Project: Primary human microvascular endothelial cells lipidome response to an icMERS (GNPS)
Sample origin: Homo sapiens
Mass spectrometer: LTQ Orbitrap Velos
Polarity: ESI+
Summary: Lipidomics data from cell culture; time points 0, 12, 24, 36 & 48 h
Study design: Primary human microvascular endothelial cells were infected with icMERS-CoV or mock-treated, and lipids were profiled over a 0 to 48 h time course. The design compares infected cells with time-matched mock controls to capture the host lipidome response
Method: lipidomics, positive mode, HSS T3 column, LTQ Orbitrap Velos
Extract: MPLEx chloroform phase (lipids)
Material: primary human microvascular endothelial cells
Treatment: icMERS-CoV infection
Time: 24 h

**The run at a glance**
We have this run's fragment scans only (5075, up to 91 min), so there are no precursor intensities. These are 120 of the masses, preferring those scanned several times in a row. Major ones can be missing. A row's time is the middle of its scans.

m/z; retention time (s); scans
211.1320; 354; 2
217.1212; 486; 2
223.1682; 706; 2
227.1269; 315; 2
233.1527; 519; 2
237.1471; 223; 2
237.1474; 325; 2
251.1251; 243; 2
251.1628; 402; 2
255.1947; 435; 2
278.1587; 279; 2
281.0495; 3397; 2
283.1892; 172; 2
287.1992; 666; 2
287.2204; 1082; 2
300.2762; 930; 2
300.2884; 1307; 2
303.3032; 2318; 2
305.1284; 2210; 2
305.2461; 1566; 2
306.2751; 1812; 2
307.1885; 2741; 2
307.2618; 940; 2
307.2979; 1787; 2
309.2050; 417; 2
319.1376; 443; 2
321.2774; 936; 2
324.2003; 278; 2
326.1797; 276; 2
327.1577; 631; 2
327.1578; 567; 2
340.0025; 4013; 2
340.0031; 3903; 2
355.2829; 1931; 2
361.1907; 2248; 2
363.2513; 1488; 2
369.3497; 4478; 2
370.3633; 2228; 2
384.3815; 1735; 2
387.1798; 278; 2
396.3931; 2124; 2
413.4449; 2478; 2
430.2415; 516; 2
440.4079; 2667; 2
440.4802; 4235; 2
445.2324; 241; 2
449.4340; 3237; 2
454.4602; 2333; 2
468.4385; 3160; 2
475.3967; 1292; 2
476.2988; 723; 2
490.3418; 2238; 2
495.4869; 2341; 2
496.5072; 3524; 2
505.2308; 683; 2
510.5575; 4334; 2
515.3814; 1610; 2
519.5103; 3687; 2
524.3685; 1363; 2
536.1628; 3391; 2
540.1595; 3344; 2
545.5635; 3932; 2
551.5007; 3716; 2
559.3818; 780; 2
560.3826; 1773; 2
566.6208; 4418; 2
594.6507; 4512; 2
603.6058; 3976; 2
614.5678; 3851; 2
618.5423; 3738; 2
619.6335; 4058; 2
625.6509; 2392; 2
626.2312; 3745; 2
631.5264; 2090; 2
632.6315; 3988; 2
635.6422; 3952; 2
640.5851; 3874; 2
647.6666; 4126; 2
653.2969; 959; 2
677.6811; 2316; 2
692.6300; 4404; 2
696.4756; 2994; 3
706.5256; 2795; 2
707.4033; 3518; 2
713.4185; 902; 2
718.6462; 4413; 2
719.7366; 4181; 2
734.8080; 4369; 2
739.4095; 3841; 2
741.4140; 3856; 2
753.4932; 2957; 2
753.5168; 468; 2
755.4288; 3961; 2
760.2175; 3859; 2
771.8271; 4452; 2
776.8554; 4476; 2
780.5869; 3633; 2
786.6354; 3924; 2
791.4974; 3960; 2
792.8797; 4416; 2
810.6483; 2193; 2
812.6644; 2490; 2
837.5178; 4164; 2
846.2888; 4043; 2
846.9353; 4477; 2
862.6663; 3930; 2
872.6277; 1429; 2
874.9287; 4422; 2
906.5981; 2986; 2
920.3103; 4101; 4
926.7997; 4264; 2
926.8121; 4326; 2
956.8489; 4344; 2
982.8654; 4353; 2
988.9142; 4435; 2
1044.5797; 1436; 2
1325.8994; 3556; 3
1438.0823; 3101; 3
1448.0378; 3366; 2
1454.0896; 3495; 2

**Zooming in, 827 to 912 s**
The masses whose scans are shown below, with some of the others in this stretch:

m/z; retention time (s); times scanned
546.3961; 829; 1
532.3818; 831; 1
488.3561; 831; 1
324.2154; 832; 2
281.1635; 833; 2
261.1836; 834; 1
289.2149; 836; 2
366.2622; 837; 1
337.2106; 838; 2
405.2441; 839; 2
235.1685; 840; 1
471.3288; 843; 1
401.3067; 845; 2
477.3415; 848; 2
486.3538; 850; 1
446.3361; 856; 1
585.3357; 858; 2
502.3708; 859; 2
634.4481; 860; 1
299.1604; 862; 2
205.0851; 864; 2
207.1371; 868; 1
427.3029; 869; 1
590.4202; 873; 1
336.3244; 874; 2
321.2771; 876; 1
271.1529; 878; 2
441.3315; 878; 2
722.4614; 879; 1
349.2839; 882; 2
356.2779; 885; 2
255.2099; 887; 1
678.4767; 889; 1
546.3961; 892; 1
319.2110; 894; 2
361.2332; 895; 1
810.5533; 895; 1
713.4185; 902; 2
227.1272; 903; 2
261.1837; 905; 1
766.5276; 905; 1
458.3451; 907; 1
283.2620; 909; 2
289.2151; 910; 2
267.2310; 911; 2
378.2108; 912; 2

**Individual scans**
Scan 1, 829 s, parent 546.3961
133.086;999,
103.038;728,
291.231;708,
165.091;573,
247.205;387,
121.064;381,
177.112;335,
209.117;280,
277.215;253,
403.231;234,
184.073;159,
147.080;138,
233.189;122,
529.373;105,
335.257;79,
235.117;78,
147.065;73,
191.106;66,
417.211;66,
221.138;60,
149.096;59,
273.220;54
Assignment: Tentatively CCCCCCCCCc1ccc(OCCOCCOCCOCCOCCOCCOCCO)cc1 or a related isomer (C29H52O8, [M+NH4]+). Estimated probability 0.51.
Peaks:
529.373: C29H53O8+ (loss of NH3)
403.231: C20H35O8+ (loss of C9H21N)
291.231: C19H31O2+
277.215: C18H29O2+
273.220: C19H29O+
247.205: C17H27O+
235.117: C10H19O6+
233.189: C16H25O+
209.117: C12H17O3+
191.106: C12H15O2+
165.091: C10H13O2+
149.096: C10H13O+
147.080: C10H11O+
147.065: C6H11O4+
121.064: C8H9O+
103.038: C4H7O3+
Ranked candidates for C29H52O8 [M+NH4]+:
CCCCCCCCCc1ccc(OCCOCCOCCOCCOCCOCCOCCO)cc1: 21%
CCCCCCC(C)(C)c1ccc(OCCOCCOCCOCCOCCOCCOCCO)cc1: 17%
something else: 62%

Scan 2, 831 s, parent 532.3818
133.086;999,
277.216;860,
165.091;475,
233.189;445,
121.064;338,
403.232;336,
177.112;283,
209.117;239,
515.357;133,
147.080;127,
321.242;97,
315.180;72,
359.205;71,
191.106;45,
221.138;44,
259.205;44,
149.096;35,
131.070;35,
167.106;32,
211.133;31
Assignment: Likely CC(C)(C)CC(C)(C)c1ccc(OCCOCCOCCOCCOCCOCCOCCO)cc1 (C28H50O8, [M+NH4]+). Estimated probability 0.74. Class: Benzene and substituted derivatives.
Peaks:
515.357: C28H51O8+ (loss of NH3)
403.232: C20H35O8+ (loss of C8H19N)
359.205: C18H31O7+ (loss of C10H23NO)
315.180: C16H27O6+
277.216: C18H29O2+
259.205: C18H27O+
233.189: C16H25O+
209.117: C12H17O3+
191.106: C12H15O2+
165.091: C10H13O2+
147.080: C10H11O+
121.064: C8H9O+
Ranked candidates for C28H50O8 [M+NH4]+:
CC(C)(C)CC(C)(C)c1ccc(OCCOCCOCCOCCOCCOCCOCCO)cc1: 74%
something else: 26%

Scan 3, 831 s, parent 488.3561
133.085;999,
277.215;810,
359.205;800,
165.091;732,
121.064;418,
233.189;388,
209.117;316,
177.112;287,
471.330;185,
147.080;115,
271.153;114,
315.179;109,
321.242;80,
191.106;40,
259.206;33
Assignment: Likely CC(C)(C)CC(C)(C)c1ccc(OCCOCCOCCOCCOCCOCCO)cc1 (C26H46O7, [M+NH4]+). Estimated probability 0.73. Class: Benzene and substituted derivatives.
Peaks:
471.330: C26H47O7+ (loss of NH3)
359.205: C18H31O7+ (loss of C8H19N)
315.179: C16H27O6+ (loss of C10H23NO)
271.153: C14H23O5+
233.189: C16H25O+
209.117: C12H17O3+
191.106: C12H15O2+
165.091: C10H13O2+
147.080: C10H11O+
121.064: C8H9O+
Ranked candidates for C26H46O7 [M+NH4]+:
CC(C)(C)CC(C)(C)c1ccc(OCCOCCOCCOCCOCCOCCO)cc1: 73%
something else: 27%

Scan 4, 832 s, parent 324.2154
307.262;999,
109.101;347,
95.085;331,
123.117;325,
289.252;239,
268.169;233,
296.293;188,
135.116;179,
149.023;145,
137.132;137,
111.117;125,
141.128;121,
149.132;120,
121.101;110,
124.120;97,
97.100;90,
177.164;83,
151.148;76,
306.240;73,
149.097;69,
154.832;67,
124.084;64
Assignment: Ion formula probably C18H30NO4+. Estimated probability 0.77.
Peaks:
151.148: C11H19+ (loss of C7H11NO4)
149.132: C11H17+ (loss of C7H13NO4)
149.023: C8H5O3+
141.128: C9H17O+ (loss of C9H13NO3)
137.132: C10H17+ (loss of C8H13NO4)
135.116: C10H15+ (loss of C8H15NO4)
123.117: C9H15+
121.101: C9H13+
111.117: C8H15+
109.101: C8H13+
97.100: C7H13+
95.085: C7H11+

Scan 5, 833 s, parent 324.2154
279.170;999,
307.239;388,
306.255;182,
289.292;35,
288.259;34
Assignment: Ion formula probably C18H30NO4+. A better scan would help confirm this. Some main peaks are unassigned, so the spectrum may be mixed.

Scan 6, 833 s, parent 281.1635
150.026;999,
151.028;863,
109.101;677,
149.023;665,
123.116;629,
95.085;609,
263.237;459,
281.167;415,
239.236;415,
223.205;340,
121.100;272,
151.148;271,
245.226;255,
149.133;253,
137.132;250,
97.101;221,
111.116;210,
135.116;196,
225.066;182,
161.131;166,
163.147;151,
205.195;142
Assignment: Small ions: 163.147 C12H19+, 151.148 C11H19+, 149.133 C11H17+, 137.132 C10H17+, 135.116 C10H15+, 123.116 C9H15+, 121.100 C9H13+, 111.116 C8H15+, 109.101 C8H13+, 97.101 C7H13+, 95.085 C7H11+. No formula scored well. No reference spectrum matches.

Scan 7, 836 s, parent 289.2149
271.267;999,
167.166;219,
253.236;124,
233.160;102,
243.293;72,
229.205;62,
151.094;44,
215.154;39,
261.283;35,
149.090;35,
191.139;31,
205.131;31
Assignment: The ion is C19H29O2+. A better scan would help confirm this. Some main peaks are unassigned, so the spectrum may be mixed.

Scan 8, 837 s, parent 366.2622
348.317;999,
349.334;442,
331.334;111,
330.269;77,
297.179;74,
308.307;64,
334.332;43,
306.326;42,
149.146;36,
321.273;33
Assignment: Ion formula probably C21H36NO4+. Some main peaks are unassigned, so the spectrum may be mixed.

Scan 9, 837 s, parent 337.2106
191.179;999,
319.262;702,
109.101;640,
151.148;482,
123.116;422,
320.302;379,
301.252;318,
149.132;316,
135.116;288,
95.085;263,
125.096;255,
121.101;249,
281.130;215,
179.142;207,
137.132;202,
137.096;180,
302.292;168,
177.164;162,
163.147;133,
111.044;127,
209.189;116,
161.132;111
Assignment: Small ions: 163.147 C12H19+, 161.132 C12H17+, 151.148 C11H19+, 149.132 C11H17+, 137.132 C10H17+, 137.096 C9H13O+, 135.116 C10H15+, 125.096 C8H13O+, 123.116 C9H15+, 121.101 C9H13+, 111.044 C6H7O2+, 109.101 C8H13+, 95.085 C7H11+. No formula scored well. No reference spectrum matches.

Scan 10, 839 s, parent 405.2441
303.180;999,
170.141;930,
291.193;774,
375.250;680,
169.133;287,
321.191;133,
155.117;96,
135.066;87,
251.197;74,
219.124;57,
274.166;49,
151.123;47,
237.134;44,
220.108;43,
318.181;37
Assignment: Small ions: 169.133 C9H17N2O+, 155.117 C8H15N2O+, 135.066 C6H7N4+. No formula scored well. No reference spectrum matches.

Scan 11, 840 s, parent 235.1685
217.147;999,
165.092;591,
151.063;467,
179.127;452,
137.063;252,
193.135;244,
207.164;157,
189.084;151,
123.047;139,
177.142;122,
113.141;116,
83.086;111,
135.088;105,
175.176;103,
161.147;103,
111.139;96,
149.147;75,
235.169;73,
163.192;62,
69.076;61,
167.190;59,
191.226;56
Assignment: The ion is C15H23O2+. A better scan would help confirm this. Some main peaks are unassigned, so the spectrum may be mixed.

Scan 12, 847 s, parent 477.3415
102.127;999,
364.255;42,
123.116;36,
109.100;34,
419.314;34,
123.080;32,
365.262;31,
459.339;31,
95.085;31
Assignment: Small ions: 102.127 C6H16N+. Ranked ion formulas (unconfirmed): C26H45N4O4+ 0.13. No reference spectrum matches.

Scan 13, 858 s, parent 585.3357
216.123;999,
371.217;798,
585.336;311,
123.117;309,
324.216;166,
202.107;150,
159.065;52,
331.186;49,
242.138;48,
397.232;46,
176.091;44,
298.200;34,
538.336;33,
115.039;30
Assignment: Small ions: 159.065 C7H11O4+, 123.117 C9H15+. Ranked ion formulas (unconfirmed): C29H49N2O10+ 0.46. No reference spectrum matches.

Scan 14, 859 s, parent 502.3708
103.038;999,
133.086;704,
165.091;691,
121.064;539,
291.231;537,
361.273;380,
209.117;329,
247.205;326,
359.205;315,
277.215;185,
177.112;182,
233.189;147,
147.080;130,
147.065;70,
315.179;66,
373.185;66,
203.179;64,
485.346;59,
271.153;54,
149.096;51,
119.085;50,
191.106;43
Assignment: Tentatively CCCCCCCCCc1ccc(OCCOCCOCCOCCOCCOCCO)cc1 or a related isomer (C27H48O7, [M+NH4]+). Estimated probability 0.51.
Peaks:
485.346: C27H49O7+ (loss of NH3)
359.205: C18H31O7+ (loss of C9H21N)
315.179: C16H27O6+ (loss of C11H25NO)
271.153: C14H23O5+
247.205: C17H27O+
233.189: C16H25O+
209.117: C12H17O3+
203.179: C15H23+
191.106: C12H15O2+
165.091: C10H13O2+
149.096: C10H13O+
147.080: C10H11O+
147.065: C6H11O4+
121.064: C8H9O+
119.085: C9H11+
103.038: C4H7O3+
Ranked candidates for C27H48O7 [M+NH4]+:
CCCCCCCCCc1ccc(OCCOCCOCCOCCOCCOCCO)cc1: 21%
CCCCCCC(C)(C)c1ccc(OCCOCCOCCOCCOCCOCCO)cc1: 9%
something else: 70%

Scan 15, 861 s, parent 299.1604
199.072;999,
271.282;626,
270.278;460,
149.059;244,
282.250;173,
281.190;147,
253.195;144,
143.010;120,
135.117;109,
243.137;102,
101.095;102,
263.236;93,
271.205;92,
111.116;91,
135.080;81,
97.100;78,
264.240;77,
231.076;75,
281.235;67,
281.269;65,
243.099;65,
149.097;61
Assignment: The ion is C12H28O6P+. A better scan would help confirm this.

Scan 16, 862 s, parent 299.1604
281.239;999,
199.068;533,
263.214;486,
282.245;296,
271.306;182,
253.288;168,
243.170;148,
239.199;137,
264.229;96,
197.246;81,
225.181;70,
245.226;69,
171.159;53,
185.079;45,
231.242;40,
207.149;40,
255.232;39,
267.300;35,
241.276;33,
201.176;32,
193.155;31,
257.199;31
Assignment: The ion is C12H28O6P+. A better scan would help confirm this. Some main peaks are unassigned, so the spectrum may be mixed.

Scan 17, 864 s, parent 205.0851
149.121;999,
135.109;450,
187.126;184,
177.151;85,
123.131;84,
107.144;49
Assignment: Ion formula probably C12H13O3+. A better scan would help confirm this. Some main peaks are unassigned, so the spectrum may be mixed.

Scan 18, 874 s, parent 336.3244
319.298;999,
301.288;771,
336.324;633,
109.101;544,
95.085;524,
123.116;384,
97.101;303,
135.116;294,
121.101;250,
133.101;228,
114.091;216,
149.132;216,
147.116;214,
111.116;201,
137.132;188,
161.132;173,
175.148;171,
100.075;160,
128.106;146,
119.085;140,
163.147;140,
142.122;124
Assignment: Tentatively the lipid FA 22:2 amide (C22H41NO, [M+H]+). Estimated probability 0.79.
Peaks:
336.324: C22H42NO+ precursor
319.298: C22H39O+ (loss of NH3)
301.288: C22H37+ (loss of H2O + NH3)
175.148: C13H19+
163.147: C12H19+ (loss of C10H23NO)
161.132: C12H17+
149.132: C11H17+ (loss of C11H25NO)
147.116: C11H15+
142.122: C8H16NO+ (loss of C14H26)
137.132: C10H17+ (loss of C12H25NO)
135.116: C10H15+
133.101: C10H13+
128.106: C7H14NO+
123.116: C9H15+
121.101: C9H13+
119.085: C9H11+
114.091: C6H12NO+
111.116: C8H15+
109.101: C8H13+
100.075: C5H10NO+
97.101: C7H13+
95.085: C7H11+

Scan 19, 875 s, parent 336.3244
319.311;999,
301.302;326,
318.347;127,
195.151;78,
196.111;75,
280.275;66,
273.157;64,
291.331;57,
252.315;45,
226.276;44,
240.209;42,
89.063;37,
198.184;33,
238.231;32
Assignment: Ion formula probably C22H42NO+. A better scan would help confirm this. Some main peaks are unassigned, so the spectrum may be mixed.

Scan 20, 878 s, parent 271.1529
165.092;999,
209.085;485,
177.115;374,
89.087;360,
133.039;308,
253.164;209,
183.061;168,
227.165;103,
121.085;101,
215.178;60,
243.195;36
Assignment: The ion is C14H23O5+. A better scan would help confirm this. Some main peaks are unassigned, so the spectrum may be mixed.

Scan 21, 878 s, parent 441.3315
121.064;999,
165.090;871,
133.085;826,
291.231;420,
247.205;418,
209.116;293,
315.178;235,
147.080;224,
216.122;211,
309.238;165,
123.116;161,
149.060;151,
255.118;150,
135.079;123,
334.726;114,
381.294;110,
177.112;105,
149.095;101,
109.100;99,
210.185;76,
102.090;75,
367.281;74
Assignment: Small ions: 133.085 C6H13O3+, 123.116 C9H15+, 121.064 C8H9O+, 109.100 C8H13+. Possible markers: 133.085 (polyethylene glycol unit). Ranked ion formulas (unconfirmed): C24H45N2O5+ 0.09. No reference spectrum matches.

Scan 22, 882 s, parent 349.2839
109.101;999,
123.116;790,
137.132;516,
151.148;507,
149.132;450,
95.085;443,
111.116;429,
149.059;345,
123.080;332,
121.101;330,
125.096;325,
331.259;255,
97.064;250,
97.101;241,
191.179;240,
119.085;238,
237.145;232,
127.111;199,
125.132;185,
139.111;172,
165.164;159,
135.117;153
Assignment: Small ions: 165.164 C12H21+, 151.148 C11H19+, 149.132 C11H17+, 139.111 C9H15O+, 137.132 C10H17+, 135.117 C10H15+, 127.111 C8H15O+, 125.132 C9H17+, 125.096 C8H13O+, 123.116 C9H15+, 123.080 C8H11O+, 121.101 C9H13+, 119.085 C9H11+, 111.116 C8H15+, 109.101 C8H13+, 97.101 C7H13+, 97.064 C6H9O+, 95.085 C7H11+. Ranked ion formulas (unconfirmed): C21H37N2O2+ 0.39. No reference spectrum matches.

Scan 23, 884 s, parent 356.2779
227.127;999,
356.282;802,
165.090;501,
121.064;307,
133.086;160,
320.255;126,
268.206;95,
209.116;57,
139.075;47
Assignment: Ranked ion formulas (unconfirmed): C20H38NO4+ 0.87. Assuming C20H38NO4+: peaks explained: 268.206 C19H26N+, 227.127 C12H19O4+, 165.090 C10H13O2+, 139.075 C8H11O2+, 121.064 C8H9O+. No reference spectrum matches.

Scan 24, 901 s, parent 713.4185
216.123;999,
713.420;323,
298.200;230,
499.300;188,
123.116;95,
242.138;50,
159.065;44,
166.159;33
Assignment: Ion formula probably C36H61N2O12+. Estimated probability 0.67.
Peaks:
713.420: C36H61N2O12+ precursor
499.300: C25H43N2O8+
298.200: C16H28NO4+
242.138: C12H20NO4+
216.123: C10H18NO4+
159.065: C7H11O4+
123.116: C9H15+

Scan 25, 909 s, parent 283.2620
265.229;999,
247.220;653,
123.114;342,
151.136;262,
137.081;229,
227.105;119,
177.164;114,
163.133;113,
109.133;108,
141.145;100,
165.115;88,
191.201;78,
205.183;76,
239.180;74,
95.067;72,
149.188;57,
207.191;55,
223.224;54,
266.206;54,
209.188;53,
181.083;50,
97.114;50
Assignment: Ion formula probably C18H35O2+. Some main peaks are unassigned, so the spectrum may be mixed.

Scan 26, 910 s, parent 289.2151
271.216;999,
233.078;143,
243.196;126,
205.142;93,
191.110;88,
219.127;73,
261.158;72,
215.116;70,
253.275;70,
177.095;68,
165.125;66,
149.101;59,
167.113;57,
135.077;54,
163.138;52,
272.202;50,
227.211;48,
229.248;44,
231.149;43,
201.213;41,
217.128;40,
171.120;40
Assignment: The ion is C19H29O2+. A better scan would help confirm this. Some main peaks are unassigned, so the spectrum may be mixed.

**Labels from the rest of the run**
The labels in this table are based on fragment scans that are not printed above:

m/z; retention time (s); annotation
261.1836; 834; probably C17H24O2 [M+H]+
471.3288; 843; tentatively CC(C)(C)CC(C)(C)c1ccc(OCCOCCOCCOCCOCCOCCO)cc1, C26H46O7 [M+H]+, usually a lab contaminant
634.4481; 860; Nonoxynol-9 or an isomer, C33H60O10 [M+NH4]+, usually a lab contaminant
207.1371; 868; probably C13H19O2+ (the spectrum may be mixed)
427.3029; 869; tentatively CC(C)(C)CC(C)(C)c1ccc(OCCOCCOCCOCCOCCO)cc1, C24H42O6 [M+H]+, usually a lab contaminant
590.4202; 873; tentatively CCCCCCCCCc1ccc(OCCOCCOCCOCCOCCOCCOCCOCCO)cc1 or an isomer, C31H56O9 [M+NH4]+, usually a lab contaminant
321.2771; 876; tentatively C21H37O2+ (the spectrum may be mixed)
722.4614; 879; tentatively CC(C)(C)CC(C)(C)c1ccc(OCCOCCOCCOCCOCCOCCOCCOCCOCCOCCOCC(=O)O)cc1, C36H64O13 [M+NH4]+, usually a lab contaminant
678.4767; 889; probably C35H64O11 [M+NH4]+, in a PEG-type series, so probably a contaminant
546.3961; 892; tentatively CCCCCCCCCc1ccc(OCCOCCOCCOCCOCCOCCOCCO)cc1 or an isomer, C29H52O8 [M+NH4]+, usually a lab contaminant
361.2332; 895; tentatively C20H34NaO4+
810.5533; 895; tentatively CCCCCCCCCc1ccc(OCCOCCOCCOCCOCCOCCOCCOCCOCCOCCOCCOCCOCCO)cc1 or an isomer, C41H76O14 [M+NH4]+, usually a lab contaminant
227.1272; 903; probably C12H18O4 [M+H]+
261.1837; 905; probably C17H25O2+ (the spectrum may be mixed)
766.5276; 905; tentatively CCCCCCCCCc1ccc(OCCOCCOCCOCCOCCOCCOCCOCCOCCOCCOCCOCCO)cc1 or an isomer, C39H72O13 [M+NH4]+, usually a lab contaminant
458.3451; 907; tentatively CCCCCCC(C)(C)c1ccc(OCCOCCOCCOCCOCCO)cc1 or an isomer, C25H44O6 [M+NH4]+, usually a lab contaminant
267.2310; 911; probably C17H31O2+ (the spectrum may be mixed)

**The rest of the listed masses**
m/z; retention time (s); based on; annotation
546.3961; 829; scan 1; tentatively CCCCCCCCCc1ccc(OCCOCCOCCOCCOCCOCCOCCO)cc1 or an isomer, C29H52O8 [M+NH4]+, usually a lab contaminant
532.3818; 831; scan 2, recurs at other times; likely CC(C)(C)CC(C)(C)c1ccc(OCCOCCOCCOCCOCCOCCOCCO)cc1, C28H50O8 [M+NH4]+, usually a lab contaminant (perhaps background, or a peak's tail)
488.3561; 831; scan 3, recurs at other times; likely CC(C)(C)CC(C)(C)c1ccc(OCCOCCOCCOCCOCCOCCO)cc1, C26H46O7 [M+NH4]+, usually a lab contaminant (perhaps background, or a peak's tail)
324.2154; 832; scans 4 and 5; tentatively C18H30NO4+
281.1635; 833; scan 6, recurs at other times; unassigned (perhaps background, or a peak's tail)
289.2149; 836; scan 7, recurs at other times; probably C19H29O2+ (the spectrum may be mixed) (perhaps background, or a peak's tail)
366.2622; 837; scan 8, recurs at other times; tentatively C21H36NO4+ (the spectrum may be mixed) (perhaps background, or a peak's tail)
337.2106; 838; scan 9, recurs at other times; unassigned (perhaps background, or a peak's tail)
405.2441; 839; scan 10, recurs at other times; unassigned (perhaps background, or a peak's tail)
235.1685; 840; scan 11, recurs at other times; probably C15H23O2+ (the spectrum may be mixed) (perhaps background, or a peak's tail)
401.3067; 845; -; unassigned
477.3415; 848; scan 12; unassigned
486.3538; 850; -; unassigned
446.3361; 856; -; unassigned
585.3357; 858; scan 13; unassigned
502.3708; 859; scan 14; tentatively CCCCCCCCCc1ccc(OCCOCCOCCOCCOCCOCCO)cc1 or an isomer, C27H48O7 [M+NH4]+, usually a lab contaminant
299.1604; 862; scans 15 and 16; probably C12H28O6P+
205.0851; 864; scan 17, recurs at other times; tentatively C12H13O3+ (the spectrum may be mixed) (perhaps background, or a peak's tail)
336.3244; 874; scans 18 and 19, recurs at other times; tentatively FA 22:2 amide, C22H41NO [M+H]+, usually a lab contaminant (perhaps background, or a peak's tail)
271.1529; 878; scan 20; probably C14H23O5+ (the spectrum may be mixed)
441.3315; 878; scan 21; unassigned
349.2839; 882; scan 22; unassigned
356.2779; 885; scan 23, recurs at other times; unassigned (perhaps background, or a peak's tail)
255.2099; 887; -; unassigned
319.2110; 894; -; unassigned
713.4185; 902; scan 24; tentatively C36H61N2O12+
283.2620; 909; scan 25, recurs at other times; tentatively C18H35O2+ (the spectrum may be mixed) (perhaps background, or a peak's tail)
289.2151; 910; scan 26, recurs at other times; probably C19H29O2+ (the spectrum may be mixed) (perhaps background, or a peak's tail)
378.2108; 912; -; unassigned